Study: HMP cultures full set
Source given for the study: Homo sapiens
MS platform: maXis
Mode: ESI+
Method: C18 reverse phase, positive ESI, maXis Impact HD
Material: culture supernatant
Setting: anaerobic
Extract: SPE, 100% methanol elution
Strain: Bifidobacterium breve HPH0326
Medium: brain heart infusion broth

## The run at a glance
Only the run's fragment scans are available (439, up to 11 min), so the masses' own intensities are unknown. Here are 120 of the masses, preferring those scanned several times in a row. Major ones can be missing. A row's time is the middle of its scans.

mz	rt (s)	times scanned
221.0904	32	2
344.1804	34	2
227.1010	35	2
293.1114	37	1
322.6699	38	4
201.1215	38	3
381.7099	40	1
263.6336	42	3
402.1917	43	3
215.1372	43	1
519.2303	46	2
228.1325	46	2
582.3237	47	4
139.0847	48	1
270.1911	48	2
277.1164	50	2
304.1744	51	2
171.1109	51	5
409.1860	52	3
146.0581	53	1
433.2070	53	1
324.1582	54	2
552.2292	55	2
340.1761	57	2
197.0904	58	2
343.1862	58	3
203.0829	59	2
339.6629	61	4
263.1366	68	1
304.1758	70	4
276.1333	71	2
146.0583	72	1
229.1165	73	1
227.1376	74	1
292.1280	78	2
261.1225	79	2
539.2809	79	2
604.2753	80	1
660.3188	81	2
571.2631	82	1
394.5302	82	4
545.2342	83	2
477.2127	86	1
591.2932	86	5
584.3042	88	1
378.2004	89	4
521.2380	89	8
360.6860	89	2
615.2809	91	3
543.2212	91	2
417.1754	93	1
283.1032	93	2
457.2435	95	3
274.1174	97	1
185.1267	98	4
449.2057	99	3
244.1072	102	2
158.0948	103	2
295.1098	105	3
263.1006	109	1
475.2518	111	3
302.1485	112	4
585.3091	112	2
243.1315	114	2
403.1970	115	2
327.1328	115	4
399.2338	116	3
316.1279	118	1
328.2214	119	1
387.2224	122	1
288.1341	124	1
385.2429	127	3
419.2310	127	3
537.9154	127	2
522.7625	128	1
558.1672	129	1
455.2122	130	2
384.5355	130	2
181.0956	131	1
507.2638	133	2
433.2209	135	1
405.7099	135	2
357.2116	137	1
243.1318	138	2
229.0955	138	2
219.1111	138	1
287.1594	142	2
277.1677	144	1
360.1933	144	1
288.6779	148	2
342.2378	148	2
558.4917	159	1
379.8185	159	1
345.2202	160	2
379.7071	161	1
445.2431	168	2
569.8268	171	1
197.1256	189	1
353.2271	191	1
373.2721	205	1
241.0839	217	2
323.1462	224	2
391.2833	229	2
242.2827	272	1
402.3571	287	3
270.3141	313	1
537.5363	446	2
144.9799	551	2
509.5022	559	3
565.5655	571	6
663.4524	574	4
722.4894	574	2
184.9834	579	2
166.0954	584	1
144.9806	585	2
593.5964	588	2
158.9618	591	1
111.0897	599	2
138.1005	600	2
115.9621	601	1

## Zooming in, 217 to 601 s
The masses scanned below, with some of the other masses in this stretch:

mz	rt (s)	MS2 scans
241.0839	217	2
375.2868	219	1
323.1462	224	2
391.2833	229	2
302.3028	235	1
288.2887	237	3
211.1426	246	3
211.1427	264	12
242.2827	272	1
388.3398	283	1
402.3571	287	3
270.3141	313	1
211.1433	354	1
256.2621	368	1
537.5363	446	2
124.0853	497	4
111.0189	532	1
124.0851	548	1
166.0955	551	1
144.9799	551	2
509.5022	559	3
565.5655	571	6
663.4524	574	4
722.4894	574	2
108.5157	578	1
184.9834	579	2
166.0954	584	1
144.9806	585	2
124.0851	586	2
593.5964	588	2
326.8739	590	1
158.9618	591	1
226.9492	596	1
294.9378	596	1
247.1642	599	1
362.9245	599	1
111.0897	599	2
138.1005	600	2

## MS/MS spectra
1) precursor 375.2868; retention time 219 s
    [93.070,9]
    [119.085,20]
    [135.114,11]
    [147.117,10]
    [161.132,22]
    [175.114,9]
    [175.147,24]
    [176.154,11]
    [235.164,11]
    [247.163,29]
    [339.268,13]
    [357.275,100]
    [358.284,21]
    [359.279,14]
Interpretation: Ion formula probably C24H39O3+. Confidence 0.69. Class: Steroids and steroid derivatives.
Peak formulas, by exact mass:
93.070 C7H9+
119.085 C9H11+
147.117 C11H15+
161.132 C12H17+
175.147 C13H19+
176.154 C13H20+•
339.268 C24H35O+ (loss of 2 H2O)
357.275 C24H37O2+ (loss of H2O)
358.284 C24H38O2+•

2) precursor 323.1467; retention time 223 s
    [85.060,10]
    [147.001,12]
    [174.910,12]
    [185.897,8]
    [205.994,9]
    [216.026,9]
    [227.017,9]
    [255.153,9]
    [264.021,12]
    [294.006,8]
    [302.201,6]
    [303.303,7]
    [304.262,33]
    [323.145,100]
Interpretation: Ion formula probably C15H24NaO6+. Another ion of the same compound would help confirm this.

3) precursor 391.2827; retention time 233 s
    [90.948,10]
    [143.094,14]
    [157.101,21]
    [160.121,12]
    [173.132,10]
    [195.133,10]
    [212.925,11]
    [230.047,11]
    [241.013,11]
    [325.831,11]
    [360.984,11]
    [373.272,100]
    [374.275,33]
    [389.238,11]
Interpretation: Ion formula probably C24H39O4+. Confidence 0.58.
Peak formulas, by exact mass:
157.101 C12H13+
173.132 C13H17+
373.272 C24H37O3+ (loss of H2O)

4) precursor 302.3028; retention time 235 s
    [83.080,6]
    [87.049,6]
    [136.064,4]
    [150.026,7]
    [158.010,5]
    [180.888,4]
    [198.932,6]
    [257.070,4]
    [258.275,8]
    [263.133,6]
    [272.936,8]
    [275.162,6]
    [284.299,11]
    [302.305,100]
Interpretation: Ion formula probably C18H40NO2+. This scan alone may not settle the call.

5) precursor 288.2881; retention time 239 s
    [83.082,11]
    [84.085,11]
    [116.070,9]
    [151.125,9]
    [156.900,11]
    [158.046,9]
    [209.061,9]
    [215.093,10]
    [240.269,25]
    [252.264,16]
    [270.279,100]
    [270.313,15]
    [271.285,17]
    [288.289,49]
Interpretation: Ion formula probably C17H38NO2+. Confidence 0.84.
Peak formulas, by exact mass:
240.269 C16H34N+ (loss of CH4O2)
270.279 C17H36NO+ (loss of H2O)
288.289 precursor

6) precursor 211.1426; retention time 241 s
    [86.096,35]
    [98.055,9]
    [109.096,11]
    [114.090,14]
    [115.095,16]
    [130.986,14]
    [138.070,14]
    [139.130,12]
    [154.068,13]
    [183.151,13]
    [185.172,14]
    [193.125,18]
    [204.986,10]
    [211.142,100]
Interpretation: [M+H]+ of C11H18N2O2; a weak lead is Cyclo(proline-leucine), CC(C)CC1NC(=O)C2CCCN2C1=O or something close to it.

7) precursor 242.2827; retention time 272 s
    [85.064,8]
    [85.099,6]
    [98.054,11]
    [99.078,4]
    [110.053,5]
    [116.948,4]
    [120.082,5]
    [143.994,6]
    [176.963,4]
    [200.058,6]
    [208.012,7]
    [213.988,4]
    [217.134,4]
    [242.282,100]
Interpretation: The ion is C16H36N+. This scan alone may not settle the call.

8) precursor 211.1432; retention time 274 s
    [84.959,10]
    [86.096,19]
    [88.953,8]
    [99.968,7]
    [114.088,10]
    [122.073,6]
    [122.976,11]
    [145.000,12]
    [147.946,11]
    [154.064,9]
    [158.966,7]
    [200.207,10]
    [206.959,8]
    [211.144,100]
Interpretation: The ion is C11H19N2O2+. This scan alone may not settle the call.

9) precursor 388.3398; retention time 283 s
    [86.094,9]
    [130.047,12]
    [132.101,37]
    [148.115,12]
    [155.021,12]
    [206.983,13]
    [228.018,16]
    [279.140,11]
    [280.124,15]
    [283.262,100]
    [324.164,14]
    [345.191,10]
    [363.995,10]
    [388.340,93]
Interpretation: Ion formula probably C22H46NO4+. This scan alone may not settle the call. Confidence 0.73.
Peak formulas, by exact mass:
132.101 C6H14NO2+
283.262 C18H35O2+
388.340 precursor

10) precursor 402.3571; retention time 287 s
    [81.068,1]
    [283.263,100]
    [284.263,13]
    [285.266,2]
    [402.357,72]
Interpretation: [M]+ of C23H48NO4; probably 2-hexadecanoyloxyethyl-bis(2-hydroxyethyl)-methylazanium, CCCCCCCCCCCCCCCC(=O)OCC[N+](C)(CCO)CCO or a near isomer. Confidence 0.70.
Peak formulas, by exact mass:
283.263 C18H35O2+
402.357 precursor

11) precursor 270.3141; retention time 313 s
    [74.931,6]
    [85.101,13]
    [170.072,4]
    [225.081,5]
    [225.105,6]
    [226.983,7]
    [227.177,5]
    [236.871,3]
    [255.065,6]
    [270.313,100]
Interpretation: Ion formula probably C18H40N+.

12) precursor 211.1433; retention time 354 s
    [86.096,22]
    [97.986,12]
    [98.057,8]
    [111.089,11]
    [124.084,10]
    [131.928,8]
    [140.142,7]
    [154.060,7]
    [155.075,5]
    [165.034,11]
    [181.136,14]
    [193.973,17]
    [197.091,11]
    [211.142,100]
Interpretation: The ion is C11H19N2O2+. This scan alone may not settle the call.

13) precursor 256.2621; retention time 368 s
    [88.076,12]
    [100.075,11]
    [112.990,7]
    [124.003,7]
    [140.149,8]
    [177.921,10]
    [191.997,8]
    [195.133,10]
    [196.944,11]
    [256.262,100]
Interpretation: The ion is C16H34NO+. This scan alone may not settle the call.

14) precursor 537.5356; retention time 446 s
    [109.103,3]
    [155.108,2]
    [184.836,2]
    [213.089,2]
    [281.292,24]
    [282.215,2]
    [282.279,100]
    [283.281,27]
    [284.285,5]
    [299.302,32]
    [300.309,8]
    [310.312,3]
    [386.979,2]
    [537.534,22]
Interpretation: [M+H]+ of C34H68N2O2; a weak lead is N-[2-(hexadecanoylamino)ethyl]hexadecanamide, CCCCCCCCCCCCCCCC(=O)NCCNC(=O)CCCCCCCCCCCCCCC or something close to it. This scan alone may not settle the call. Confidence 0.63.
Peak formulas, by exact mass:
282.279 C18H36NO+
537.534 precursor

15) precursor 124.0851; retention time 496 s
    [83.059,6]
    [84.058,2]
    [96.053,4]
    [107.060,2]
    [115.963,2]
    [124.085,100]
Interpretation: Ion formula probably C4H11N3Na+. This scan alone may not settle the call. Confidence 0.63.
Peak formulas, by exact mass:
83.059 C2H8N2Na+ (loss of C2H3N)
124.085 precursor

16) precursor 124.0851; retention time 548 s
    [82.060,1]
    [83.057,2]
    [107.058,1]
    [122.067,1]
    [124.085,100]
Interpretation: Ion formula probably C4H11N3Na+. Confidence 0.51.
Peak formulas, by exact mass:
83.057 C2H8N2Na+ (loss of C2H3N)
107.058 C4H8N2Na+ (loss of NH3)
124.085 precursor

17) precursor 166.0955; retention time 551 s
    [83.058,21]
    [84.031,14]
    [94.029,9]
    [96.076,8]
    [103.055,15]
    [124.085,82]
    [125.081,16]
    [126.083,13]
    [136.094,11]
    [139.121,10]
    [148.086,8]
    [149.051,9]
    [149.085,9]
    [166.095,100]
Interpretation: Mass differences fit H2O to 148.086, C2H2O to 124.085.

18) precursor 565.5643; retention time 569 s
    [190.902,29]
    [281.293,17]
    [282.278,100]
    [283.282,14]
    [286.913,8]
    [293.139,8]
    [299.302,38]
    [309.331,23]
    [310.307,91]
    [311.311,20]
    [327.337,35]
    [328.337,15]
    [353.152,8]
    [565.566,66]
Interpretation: [M+H]+ of C36H72N2O2; probably N-[2-(hexadecanoylamino)ethyl]octadecanamide, CCCCCCCCCCCCCCCCCC(=O)NCCNC(=O)CCCCCCCCCCCCCCC or a near isomer. Confidence 0.72. Class: Fatty Acyls. This scan alone may not settle the call.
Peak formulas, by exact mass:
281.293 C18H37N2+
282.278 C18H36NO+
310.307 C20H40NO+
327.337 C20H43N2O+
565.566 precursor

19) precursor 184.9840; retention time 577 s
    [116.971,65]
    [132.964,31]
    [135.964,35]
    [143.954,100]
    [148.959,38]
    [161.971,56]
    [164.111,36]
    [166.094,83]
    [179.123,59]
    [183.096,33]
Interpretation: Reads as inorganic or metal-containing ion. This scan alone may not settle the call. Confidence 0.70.

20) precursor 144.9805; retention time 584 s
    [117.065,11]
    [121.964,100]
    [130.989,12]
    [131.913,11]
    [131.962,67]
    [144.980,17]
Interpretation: Ion formula probably C2H7ClO3P+. This scan alone may not settle the call. Some main peaks are unassigned, so the spectrum may be mixed.

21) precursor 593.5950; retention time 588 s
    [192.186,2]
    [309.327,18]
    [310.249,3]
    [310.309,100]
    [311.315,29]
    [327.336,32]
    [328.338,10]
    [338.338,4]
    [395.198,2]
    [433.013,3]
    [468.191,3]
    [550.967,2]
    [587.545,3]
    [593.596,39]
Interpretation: [M+H]+ of C38H76N2O2; a weak lead is CCCCCCCCCCCCCCCCCC(=O)NCCNC(=O)CCCCCCCCCCCCCCCCC or something close to it. This scan alone may not settle the call. Confidence 0.61.
Peak formulas, by exact mass:
309.327 C20H41N2+
310.309 C20H40NO+
327.336 C20H43N2O+
593.596 precursor

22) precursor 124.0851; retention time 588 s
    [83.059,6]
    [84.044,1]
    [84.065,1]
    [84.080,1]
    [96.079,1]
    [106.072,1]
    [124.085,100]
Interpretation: No confident match or formula.

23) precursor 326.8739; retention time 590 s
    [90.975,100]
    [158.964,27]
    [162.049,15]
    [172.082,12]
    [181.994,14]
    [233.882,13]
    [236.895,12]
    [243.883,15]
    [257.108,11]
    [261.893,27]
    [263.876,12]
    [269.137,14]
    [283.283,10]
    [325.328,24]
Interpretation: Probably not a sample metabolite as such: salt cluster ion, C2H4O4Cl2F3Na3K+. This scan alone may not settle the call. Confidence 0.88.

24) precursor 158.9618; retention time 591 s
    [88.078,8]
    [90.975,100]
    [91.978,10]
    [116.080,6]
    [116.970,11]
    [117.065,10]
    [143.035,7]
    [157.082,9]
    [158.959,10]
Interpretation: Reads as salt cluster ion. This scan alone may not settle the call. Confidence 0.53.

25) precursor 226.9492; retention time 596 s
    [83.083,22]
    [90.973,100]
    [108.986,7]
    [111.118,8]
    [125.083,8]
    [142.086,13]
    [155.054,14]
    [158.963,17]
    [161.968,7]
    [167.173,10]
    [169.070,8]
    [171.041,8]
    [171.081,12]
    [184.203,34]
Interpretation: Ion formula probably C5H7O4S3+. This scan alone may not settle the call. Some main peaks are unassigned, so the spectrum may be mixed.

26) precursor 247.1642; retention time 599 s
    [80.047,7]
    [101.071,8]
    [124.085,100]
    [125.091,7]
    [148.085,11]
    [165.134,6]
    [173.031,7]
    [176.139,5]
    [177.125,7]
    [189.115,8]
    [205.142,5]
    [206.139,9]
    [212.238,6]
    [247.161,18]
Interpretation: Ion formula probably C11H23N2O4+. This scan alone may not settle the call.

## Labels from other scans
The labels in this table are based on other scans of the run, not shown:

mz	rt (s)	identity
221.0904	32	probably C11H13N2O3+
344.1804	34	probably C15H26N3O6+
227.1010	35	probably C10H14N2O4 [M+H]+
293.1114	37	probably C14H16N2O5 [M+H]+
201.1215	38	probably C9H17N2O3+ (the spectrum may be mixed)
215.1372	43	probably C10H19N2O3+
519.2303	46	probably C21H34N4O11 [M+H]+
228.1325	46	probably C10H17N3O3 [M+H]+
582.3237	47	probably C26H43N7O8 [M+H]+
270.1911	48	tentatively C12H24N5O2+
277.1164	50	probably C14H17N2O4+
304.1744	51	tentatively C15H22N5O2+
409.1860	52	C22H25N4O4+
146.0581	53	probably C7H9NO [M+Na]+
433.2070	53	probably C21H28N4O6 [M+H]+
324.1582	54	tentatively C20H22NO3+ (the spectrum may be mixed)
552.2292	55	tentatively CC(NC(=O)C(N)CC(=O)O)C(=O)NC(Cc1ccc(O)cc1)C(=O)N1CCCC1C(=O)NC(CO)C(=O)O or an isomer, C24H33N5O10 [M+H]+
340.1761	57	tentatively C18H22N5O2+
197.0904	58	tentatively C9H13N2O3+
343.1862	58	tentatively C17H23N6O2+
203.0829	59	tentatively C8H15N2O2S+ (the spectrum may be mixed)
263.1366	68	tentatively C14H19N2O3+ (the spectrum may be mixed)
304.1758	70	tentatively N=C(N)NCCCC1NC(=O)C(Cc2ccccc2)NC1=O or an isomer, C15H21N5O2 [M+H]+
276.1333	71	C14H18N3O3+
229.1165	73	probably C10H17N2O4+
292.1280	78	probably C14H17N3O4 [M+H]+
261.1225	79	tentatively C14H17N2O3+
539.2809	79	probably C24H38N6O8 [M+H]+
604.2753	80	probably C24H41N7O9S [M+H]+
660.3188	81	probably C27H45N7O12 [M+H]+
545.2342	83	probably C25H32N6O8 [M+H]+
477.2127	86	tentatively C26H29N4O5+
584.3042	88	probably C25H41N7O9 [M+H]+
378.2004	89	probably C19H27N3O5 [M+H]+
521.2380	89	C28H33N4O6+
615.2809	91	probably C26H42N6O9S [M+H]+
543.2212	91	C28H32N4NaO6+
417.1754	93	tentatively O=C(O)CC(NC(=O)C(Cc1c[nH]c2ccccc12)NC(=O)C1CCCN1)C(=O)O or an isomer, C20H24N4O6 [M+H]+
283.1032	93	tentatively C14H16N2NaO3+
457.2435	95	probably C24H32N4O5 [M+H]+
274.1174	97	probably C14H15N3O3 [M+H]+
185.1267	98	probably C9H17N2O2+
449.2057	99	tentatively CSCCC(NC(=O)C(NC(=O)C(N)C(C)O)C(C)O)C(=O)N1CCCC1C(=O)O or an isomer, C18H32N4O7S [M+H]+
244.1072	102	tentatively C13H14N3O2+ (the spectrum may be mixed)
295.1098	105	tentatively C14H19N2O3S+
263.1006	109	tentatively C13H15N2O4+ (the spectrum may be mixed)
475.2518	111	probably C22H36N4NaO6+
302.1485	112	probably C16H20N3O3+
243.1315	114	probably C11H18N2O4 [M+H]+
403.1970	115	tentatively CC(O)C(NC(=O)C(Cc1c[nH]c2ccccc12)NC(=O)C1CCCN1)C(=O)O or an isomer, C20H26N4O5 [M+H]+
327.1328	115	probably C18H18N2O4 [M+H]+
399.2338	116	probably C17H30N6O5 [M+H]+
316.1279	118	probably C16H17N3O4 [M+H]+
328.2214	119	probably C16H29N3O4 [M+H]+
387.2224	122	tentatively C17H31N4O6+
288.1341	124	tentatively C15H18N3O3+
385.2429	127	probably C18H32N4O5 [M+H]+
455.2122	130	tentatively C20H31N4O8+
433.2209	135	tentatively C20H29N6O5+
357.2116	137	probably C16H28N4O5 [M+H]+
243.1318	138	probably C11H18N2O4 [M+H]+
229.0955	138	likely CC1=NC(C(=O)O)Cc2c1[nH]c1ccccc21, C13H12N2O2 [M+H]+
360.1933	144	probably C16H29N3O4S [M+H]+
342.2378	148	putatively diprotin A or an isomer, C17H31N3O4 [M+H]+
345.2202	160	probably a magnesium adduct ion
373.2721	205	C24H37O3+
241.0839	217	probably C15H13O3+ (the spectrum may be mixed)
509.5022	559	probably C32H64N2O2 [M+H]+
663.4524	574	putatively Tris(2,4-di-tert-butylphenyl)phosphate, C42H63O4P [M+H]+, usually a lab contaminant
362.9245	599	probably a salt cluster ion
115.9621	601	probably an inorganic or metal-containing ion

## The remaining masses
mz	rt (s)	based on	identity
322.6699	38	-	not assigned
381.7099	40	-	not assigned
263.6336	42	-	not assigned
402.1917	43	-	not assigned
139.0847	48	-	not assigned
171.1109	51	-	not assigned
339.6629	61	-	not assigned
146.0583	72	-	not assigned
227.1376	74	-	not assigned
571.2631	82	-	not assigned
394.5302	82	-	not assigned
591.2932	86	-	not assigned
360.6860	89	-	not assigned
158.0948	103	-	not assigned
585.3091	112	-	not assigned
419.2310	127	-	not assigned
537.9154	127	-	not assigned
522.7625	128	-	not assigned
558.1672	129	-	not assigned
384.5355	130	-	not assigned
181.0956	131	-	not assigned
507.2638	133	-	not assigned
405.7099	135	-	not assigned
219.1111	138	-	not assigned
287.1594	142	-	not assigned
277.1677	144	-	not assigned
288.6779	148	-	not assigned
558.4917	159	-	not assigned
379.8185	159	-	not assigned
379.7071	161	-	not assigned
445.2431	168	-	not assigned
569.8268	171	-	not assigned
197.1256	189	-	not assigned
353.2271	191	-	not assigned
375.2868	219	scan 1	tentatively C24H39O3+
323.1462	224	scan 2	tentatively C15H24NaO6+
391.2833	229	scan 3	tentatively C24H39O4+
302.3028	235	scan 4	tentatively C18H40NO2+
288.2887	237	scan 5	tentatively C17H38NO2+
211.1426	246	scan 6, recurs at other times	tentatively Cyclo(proline-leucine) or an isomer, C11H18N2O2 [M+H]+ (perhaps background, or a peak's tail)
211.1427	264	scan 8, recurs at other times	probably C11H19N2O2+ (perhaps background, or a peak's tail)
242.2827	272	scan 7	probably C16H36N+
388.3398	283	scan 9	tentatively C22H46NO4+
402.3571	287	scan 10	likely 2-hexadecanoyloxyethyl-bis(2-hydroxyethyl)-methylazanium or an isomer, C23H48NO4 [M]+, usually a lab contaminant
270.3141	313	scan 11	tentatively C18H40N+
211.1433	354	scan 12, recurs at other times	probably C11H19N2O2+ (perhaps background, or a peak's tail)
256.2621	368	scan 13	probably C16H34NO+
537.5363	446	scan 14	tentatively N-[2-(hexadecanoylamino)ethyl]hexadecanamide or an isomer, C34H68N2O2 [M+H]+, usually a lab contaminant
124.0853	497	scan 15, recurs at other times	tentatively C4H11N3Na+ (perhaps background, or a peak's tail)
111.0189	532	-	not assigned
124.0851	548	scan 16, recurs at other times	tentatively C4H11N3Na+ (perhaps background, or a peak's tail)
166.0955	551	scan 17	not assigned
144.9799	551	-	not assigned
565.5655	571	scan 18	likely N-[2-(hexadecanoylamino)ethyl]octadecanamide or an isomer, C36H72N2O2 [M+H]+, usually a lab contaminant
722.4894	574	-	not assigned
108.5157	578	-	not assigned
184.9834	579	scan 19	probably an inorganic or metal-containing ion
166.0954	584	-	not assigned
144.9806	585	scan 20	tentatively C2H7ClO3P+ (the spectrum may be mixed)
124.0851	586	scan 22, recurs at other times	not assigned (perhaps background, or a peak's tail)
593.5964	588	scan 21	tentatively CCCCCCCCCCCCCCCCCC(=O)NCCNC(=O)CCCCCCCCCCCCCCCCC or an isomer, C38H76N2O2 [M+H]+, usually a lab contaminant
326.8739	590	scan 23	probably a salt cluster ion
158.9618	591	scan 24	probably a salt cluster ion
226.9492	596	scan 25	tentatively C5H7O4S3+ (the spectrum may be mixed)
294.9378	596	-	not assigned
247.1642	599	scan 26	tentatively C11H23N2O4+
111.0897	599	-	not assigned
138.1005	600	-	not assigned